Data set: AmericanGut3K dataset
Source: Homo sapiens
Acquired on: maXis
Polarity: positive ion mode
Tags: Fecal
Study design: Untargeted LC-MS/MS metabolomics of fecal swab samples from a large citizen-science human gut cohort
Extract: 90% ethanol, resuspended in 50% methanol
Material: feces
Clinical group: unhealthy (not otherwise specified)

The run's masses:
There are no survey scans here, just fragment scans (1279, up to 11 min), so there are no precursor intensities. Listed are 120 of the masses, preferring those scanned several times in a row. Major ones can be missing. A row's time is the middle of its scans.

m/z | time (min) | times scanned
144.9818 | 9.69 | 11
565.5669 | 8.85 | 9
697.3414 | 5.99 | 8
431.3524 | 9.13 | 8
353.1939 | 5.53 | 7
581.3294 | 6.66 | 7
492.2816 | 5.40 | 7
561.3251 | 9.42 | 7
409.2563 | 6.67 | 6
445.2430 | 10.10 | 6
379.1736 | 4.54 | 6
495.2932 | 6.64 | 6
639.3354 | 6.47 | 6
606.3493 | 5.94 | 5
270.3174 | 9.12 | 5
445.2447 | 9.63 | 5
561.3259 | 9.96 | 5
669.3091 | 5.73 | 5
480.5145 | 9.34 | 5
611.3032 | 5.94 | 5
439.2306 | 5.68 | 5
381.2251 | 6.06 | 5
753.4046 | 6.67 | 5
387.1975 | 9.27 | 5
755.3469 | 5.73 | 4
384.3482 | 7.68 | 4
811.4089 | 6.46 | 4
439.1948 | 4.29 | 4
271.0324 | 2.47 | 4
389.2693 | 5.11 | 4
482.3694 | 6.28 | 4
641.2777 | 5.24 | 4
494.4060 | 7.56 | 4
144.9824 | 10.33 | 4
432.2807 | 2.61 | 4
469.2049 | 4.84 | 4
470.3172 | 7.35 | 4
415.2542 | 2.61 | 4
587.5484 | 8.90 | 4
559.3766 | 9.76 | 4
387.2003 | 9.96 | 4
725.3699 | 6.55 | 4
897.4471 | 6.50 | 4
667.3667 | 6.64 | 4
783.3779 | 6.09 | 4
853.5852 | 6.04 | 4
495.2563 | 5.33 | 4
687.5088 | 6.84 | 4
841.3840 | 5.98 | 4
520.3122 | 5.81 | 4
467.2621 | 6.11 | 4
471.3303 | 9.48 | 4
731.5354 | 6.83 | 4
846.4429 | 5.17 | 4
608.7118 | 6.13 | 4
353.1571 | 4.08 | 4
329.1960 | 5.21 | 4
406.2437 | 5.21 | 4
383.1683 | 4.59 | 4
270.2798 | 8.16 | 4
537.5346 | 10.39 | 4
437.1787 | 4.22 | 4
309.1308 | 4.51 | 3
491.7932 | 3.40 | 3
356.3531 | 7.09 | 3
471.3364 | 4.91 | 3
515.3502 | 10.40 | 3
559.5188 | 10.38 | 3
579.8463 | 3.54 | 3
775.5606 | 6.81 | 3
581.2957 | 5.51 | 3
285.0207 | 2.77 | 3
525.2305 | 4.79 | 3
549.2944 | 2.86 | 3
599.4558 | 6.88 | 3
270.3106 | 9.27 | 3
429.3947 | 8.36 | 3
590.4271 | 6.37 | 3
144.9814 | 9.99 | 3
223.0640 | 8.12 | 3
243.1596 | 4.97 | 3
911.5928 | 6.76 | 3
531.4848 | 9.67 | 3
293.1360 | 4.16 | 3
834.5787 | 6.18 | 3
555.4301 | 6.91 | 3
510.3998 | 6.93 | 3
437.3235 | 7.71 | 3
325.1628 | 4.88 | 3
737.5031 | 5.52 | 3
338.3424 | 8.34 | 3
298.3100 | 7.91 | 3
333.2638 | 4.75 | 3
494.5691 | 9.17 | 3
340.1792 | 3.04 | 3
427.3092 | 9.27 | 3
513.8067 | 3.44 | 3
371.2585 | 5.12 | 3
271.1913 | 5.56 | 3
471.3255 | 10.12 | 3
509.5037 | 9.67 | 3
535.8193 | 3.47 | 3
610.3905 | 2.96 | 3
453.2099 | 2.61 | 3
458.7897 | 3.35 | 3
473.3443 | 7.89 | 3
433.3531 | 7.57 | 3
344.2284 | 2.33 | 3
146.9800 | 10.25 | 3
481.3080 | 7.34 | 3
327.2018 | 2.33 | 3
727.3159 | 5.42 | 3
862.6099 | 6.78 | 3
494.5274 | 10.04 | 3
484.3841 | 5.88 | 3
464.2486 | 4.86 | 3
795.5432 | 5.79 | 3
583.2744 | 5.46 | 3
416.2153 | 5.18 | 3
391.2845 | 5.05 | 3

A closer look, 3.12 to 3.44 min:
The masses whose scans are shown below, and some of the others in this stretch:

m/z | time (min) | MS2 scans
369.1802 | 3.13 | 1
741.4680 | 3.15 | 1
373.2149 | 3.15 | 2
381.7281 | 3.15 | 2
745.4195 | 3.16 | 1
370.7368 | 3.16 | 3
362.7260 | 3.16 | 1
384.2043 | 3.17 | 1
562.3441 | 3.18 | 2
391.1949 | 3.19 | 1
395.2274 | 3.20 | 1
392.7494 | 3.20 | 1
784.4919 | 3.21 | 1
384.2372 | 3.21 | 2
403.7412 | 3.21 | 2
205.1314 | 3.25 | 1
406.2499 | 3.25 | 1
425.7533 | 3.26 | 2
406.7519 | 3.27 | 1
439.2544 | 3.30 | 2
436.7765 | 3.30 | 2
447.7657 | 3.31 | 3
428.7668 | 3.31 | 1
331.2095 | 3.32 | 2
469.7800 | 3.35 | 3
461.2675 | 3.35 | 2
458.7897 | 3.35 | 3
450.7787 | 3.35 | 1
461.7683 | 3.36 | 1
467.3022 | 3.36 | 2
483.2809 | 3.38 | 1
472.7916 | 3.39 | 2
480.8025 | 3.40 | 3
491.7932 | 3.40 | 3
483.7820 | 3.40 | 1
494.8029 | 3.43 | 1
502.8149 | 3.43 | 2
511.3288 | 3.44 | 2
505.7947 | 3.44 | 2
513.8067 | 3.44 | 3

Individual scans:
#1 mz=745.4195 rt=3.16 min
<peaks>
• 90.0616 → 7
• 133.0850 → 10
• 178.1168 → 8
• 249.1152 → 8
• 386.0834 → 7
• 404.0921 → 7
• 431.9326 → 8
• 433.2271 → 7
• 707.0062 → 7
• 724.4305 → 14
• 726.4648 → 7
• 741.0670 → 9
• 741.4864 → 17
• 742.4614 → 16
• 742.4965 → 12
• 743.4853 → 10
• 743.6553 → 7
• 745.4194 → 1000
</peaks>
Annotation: Tentative composition C32H66NaO17+. This scan alone may not settle the call.

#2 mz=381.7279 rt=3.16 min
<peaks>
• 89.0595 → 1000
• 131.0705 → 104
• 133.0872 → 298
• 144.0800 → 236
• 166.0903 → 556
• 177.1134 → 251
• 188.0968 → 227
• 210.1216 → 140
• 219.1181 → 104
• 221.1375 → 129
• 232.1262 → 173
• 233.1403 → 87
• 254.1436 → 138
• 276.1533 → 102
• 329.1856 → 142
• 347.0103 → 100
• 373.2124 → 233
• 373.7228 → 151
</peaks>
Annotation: Low-mass fragments fit 144.0800 C10H10N+, 131.0705 C6H11O3+, 89.0595 C4H9O2+.

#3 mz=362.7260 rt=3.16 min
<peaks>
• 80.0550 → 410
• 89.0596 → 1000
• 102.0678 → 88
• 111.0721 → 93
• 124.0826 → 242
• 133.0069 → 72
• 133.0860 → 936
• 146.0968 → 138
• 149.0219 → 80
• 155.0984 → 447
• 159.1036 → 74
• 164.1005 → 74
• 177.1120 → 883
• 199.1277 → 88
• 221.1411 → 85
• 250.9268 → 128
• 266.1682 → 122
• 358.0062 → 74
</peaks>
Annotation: Low-mass fragments fit 146.0968 C10H12N+, 133.0860 C6H13O3+, 89.0596 C4H9O2+.

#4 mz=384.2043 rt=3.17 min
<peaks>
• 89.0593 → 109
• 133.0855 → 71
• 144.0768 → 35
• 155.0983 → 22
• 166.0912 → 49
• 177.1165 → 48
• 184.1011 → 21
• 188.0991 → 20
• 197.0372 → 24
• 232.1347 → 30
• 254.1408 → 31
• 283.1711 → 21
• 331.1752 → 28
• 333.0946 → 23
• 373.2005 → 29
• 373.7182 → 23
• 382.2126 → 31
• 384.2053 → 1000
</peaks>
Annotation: Low-mass fragments fit 89.0593 C4H9O2+.

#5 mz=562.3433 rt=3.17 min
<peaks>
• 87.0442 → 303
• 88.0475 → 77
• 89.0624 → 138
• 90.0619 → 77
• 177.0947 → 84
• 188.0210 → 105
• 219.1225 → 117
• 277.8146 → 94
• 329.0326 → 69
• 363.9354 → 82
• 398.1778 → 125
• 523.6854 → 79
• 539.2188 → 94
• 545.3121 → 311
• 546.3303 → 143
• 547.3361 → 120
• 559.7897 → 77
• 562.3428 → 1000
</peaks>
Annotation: Tentative composition C24H52NO13+. This scan alone may not settle the call.

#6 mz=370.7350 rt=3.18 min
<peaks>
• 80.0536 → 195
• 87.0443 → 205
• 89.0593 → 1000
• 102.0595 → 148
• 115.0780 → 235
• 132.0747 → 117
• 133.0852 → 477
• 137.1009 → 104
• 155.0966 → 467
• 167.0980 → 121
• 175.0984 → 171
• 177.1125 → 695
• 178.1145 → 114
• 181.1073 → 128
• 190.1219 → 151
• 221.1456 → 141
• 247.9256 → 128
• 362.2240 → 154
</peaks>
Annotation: Low-mass fragments fit 89.0593 C4H9O2+, 87.0443 C4H7O2+.

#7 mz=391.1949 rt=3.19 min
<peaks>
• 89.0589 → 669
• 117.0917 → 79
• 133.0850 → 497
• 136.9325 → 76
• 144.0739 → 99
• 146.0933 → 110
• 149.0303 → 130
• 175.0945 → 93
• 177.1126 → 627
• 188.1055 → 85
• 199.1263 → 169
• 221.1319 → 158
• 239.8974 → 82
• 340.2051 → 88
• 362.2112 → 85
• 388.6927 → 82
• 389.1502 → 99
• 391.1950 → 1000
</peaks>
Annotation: Low-mass fragments fit 117.0917 C6H13O2+, 89.0589 C4H9O2+.

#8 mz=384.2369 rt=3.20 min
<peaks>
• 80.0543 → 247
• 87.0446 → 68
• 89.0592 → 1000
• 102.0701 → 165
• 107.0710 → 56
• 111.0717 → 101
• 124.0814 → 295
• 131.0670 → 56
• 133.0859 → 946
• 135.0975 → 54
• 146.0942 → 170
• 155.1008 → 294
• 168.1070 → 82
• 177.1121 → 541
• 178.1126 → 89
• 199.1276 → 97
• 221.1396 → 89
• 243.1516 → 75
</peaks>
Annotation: Tentative composition C20H34NO6+. This scan alone may not settle the call.
Peaks: 177.1121: C8H17O4+ | 133.0859: C6H13O3+ | 107.0710: C4H11O3+ | 89.0592: C4H9O2+ | 87.0446: C4H7O2+

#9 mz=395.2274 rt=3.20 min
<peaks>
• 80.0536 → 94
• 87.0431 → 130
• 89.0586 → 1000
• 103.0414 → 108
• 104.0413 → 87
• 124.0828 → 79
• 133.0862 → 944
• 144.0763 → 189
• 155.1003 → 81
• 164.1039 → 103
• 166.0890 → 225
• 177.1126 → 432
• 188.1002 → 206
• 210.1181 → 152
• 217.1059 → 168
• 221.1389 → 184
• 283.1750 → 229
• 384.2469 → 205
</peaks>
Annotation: Tentative composition C18H35O9+. Another ion of the same compound would help confirm this.
Peaks: 283.1750: C12H27O7+ | 221.1389: C10H21O5+ | 217.1059: C10H17O5+ | 177.1126: C8H17O4+ | 133.0862: C6H13O3+ | 89.0586: C4H9O2+ | 87.0431: C4H7O2+

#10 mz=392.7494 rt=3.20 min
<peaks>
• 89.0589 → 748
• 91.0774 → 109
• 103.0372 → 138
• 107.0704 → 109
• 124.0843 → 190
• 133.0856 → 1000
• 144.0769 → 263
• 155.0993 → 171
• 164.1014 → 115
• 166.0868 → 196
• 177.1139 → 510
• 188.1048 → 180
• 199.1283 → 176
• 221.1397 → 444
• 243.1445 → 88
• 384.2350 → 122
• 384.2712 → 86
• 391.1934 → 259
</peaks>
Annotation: Low-mass fragments fit 166.0868 C9H12NO2+, 107.0704 C4H11O3+, 89.0589 C4H9O2+.

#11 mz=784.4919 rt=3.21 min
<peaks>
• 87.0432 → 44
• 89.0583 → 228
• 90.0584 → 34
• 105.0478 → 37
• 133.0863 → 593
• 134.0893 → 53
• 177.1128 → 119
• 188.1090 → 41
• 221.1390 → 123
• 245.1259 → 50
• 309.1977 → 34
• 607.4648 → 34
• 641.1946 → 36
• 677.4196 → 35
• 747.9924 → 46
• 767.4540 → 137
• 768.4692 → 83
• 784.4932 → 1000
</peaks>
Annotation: Likely HO-PEG17-OH, OCCOCCOCCOCCOCCOCCOCCOCCOCCOCCOCCOCCOCCOCCOCCOCCOCCO (C34H70O18, [M+NH4]+).
Peaks: 784.4932: C34H74NO18+ precursor | 221.1390: C10H21O5+ | 177.1128: C8H17O4+ | 133.0863: C6H13O3+ | 87.0432: C4H7O2+
Chance of each structure for C34H70O18 [M+NH4]+: HO-PEG17-OH, OCCOCCOCCOCCOCCOCCOCCOCCOCCOCCOCCOCCOCCOCCOCCOCCOCCO: 75% | not listed: 25%

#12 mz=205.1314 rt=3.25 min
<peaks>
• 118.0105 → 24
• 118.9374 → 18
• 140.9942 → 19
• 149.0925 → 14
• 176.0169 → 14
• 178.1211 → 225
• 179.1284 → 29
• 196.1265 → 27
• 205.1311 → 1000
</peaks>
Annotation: Composition C10H18N2NaO+; not identified further. This scan alone may not settle the call.

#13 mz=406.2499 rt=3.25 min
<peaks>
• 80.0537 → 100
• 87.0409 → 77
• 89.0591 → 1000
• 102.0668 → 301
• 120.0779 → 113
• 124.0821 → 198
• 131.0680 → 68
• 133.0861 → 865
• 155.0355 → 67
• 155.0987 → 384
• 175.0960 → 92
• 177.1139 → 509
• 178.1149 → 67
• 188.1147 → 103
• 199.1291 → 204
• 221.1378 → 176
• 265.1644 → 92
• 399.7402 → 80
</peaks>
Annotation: Low-mass fragments fit 133.0861 C6H13O3+, 89.0591 C4H9O2+.

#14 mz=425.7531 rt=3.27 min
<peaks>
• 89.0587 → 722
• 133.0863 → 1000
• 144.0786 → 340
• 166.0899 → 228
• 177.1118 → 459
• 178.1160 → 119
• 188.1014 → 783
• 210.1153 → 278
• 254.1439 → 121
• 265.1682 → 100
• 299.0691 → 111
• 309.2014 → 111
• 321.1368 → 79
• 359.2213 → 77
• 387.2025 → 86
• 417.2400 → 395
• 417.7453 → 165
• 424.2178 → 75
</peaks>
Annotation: Low-mass fragments fit 133.0863 C6H13O3+, 89.0587 C4H9O2+.

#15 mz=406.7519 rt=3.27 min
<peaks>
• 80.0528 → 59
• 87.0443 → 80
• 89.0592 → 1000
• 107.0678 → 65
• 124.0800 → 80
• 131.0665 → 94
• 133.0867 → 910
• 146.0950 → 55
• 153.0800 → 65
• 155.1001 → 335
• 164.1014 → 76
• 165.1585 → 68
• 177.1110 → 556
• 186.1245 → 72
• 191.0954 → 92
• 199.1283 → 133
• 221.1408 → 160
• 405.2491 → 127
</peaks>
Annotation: Low-mass fragments fit 133.0867 C6H13O3+, 89.0592 C4H9O2+, 87.0443 C4H7O2+.

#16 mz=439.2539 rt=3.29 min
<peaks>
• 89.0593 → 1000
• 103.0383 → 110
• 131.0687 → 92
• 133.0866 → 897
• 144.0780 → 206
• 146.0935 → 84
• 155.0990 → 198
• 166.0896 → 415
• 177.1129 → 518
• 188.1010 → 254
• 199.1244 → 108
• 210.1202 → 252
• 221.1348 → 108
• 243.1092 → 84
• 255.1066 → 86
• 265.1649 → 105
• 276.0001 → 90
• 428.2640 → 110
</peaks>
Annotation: Low-mass fragments fit 133.0866 C6H13O3+, 103.0383 C4H7O3+, 89.0593 C4H9O2+.

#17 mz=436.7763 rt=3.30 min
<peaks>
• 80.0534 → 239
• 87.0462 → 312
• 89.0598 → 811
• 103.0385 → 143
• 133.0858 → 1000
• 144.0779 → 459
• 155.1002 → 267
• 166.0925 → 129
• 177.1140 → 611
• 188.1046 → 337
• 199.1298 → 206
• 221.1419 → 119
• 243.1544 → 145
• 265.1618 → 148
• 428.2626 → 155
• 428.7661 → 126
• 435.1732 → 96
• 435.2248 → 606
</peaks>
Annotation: Low-mass fragments fit 103.0385 C4H7O3+, 89.0598 C4H9O2+.

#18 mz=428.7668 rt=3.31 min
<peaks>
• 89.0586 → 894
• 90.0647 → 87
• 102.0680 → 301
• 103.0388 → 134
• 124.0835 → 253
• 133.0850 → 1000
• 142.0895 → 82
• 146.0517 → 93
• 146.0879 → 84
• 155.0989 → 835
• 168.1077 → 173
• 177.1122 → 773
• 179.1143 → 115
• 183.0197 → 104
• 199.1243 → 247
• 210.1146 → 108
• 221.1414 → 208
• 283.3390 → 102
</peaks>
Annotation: Low-mass fragments fit 103.0388 C4H7O3+, 89.0586 C4H9O2+.

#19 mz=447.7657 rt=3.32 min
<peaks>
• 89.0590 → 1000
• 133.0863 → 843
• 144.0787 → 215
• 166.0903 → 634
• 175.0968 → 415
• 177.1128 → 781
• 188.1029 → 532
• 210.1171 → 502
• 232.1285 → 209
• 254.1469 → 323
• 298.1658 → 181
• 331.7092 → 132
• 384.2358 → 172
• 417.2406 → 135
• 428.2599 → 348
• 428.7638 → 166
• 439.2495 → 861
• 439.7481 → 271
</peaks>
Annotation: Low-mass fragments fit 133.0863 C6H13O3+, 89.0590 C4H9O2+.

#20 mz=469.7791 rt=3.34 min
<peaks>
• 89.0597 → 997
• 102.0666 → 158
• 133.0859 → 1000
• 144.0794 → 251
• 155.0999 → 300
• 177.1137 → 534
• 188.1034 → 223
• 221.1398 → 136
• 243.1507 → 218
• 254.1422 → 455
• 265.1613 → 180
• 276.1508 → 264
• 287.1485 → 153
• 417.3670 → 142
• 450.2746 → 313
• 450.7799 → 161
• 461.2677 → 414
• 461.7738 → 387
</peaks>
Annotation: Low-mass fragments fit 133.0859 C6H13O3+, 89.0597 C4H9O2+.

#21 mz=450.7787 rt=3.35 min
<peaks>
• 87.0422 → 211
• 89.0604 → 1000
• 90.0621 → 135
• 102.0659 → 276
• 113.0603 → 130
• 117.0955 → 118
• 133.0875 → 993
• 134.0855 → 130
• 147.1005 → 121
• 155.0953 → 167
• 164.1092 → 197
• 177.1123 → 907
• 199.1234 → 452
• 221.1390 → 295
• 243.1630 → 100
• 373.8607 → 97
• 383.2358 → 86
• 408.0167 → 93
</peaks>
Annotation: Low-mass fragments fit 113.0603 C6H9O2+, 89.0604 C4H9O2+.

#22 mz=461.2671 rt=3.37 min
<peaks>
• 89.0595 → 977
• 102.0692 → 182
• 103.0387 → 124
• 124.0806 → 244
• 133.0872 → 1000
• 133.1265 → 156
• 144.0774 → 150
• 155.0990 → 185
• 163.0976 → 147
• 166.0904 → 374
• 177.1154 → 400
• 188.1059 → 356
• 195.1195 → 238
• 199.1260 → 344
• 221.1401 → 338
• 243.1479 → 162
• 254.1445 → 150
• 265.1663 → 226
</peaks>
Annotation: Low-mass fragments fit 103.0387 C4H7O3+, 89.0595 C4H9O2+.

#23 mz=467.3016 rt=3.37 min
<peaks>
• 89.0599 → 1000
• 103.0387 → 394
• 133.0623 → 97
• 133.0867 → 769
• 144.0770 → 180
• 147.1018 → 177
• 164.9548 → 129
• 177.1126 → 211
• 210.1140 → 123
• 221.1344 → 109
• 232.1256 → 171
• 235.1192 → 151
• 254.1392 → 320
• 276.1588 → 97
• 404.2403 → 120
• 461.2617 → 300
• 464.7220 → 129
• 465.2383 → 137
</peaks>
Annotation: Tentative composition C26H43O7+. This scan alone may not settle the call.

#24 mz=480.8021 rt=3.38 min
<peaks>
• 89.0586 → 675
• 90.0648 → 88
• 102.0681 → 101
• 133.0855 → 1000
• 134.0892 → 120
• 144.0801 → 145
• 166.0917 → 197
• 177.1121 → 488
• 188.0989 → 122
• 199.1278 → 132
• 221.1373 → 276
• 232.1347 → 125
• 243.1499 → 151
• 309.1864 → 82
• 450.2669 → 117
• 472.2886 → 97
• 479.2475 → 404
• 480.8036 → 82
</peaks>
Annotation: Low-mass fragments fit 144.0801 C10H10N+, 89.0586 C4H9O2+.

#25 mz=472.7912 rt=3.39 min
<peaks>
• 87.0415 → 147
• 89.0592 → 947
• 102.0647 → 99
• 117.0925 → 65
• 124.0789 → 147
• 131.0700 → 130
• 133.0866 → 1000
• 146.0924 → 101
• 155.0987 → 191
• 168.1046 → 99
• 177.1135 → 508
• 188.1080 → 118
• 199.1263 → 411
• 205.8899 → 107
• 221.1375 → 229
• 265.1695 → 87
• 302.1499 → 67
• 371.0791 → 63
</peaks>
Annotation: Low-mass fragments fit 133.0866 C6H13O3+, 89.0592 C4H9O2+.

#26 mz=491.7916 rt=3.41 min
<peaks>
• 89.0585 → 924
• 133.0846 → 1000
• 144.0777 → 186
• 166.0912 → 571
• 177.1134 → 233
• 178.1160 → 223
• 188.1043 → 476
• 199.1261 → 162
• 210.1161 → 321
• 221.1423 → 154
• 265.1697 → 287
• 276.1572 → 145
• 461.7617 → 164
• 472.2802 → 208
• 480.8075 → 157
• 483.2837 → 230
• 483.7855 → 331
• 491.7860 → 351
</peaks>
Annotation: Low-mass fragments fit 89.0585 C4H9O2+.

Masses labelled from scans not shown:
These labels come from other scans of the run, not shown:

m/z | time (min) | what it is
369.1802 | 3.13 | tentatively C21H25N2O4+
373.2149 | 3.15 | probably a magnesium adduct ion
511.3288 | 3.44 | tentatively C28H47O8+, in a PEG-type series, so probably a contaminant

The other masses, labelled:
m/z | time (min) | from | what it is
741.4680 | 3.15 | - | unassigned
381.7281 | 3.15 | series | likely a PEG-type polymer or detergent, in a series 44.026 Da apart in neutral mass
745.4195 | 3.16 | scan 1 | tentatively C32H66NaO17+
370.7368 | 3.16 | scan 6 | unassigned
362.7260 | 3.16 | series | likely a PEG-type polymer or detergent, in a series 44.026 Da apart in neutral mass
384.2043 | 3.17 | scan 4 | unassigned
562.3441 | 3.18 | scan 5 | tentatively C24H52NO13+
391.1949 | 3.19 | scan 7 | unassigned
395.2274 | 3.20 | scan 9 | tentatively C18H35O9+
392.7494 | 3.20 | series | likely a PEG-type polymer or detergent, in a series 44.026 Da apart in neutral mass
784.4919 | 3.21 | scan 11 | likely HO-PEG17-OH, C34H70O18 [M+NH4]+, usually a lab contaminant
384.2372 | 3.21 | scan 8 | tentatively C20H34NO6+
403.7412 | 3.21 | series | likely a PEG-type polymer or detergent, in a series 44.026 Da apart in neutral mass
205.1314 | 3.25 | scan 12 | probably C10H18N2NaO+
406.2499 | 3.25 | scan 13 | unassigned
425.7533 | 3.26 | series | likely a PEG-type polymer or detergent, in a series 44.026 Da apart in neutral mass
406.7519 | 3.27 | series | likely a PEG-type polymer or detergent, in a series 44.026 Da apart in neutral mass
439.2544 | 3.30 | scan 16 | unassigned
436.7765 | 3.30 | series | likely a PEG-type polymer or detergent, in a series 44.026 Da apart in neutral mass
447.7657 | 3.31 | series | likely a PEG-type polymer or detergent, in a series 44.026 Da apart in neutral mass
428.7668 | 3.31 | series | likely a PEG-type polymer or detergent, in a series 44.026 Da apart in neutral mass
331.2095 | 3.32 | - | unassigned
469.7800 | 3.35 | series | likely a PEG-type polymer or detergent, in a series 44.026 Da apart in neutral mass
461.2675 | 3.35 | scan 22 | unassigned
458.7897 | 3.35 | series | likely a PEG-type polymer or detergent, in a series 44.026 Da apart in neutral mass
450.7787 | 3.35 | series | likely a PEG-type polymer or detergent, in a series 44.026 Da apart in neutral mass
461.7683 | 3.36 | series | likely a PEG-type polymer or detergent, in a series 44.026 Da apart in neutral mass
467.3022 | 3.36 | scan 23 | tentatively C26H43O7+, in a PEG-type series, so probably a contaminant
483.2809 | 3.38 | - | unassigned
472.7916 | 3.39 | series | likely a PEG-type polymer or detergent, in a series 44.026 Da apart in neutral mass
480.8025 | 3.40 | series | likely a PEG-type polymer or detergent, in a series 44.026 Da apart in neutral mass
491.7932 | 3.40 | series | likely a PEG-type polymer or detergent, in a series 44.026 Da apart in neutral mass
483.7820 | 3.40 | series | likely a PEG-type polymer or detergent, in a series 44.026 Da apart in neutral mass
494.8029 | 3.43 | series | likely a PEG-type polymer or detergent, in a series 44.026 Da apart in neutral mass
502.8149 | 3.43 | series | likely a PEG-type polymer or detergent, in a series 44.026 Da apart in neutral mass
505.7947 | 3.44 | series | likely a PEG-type polymer or detergent, in a series 44.026 Da apart in neutral mass
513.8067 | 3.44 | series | likely a PEG-type polymer or detergent, in a series 44.026 Da apart in neutral mass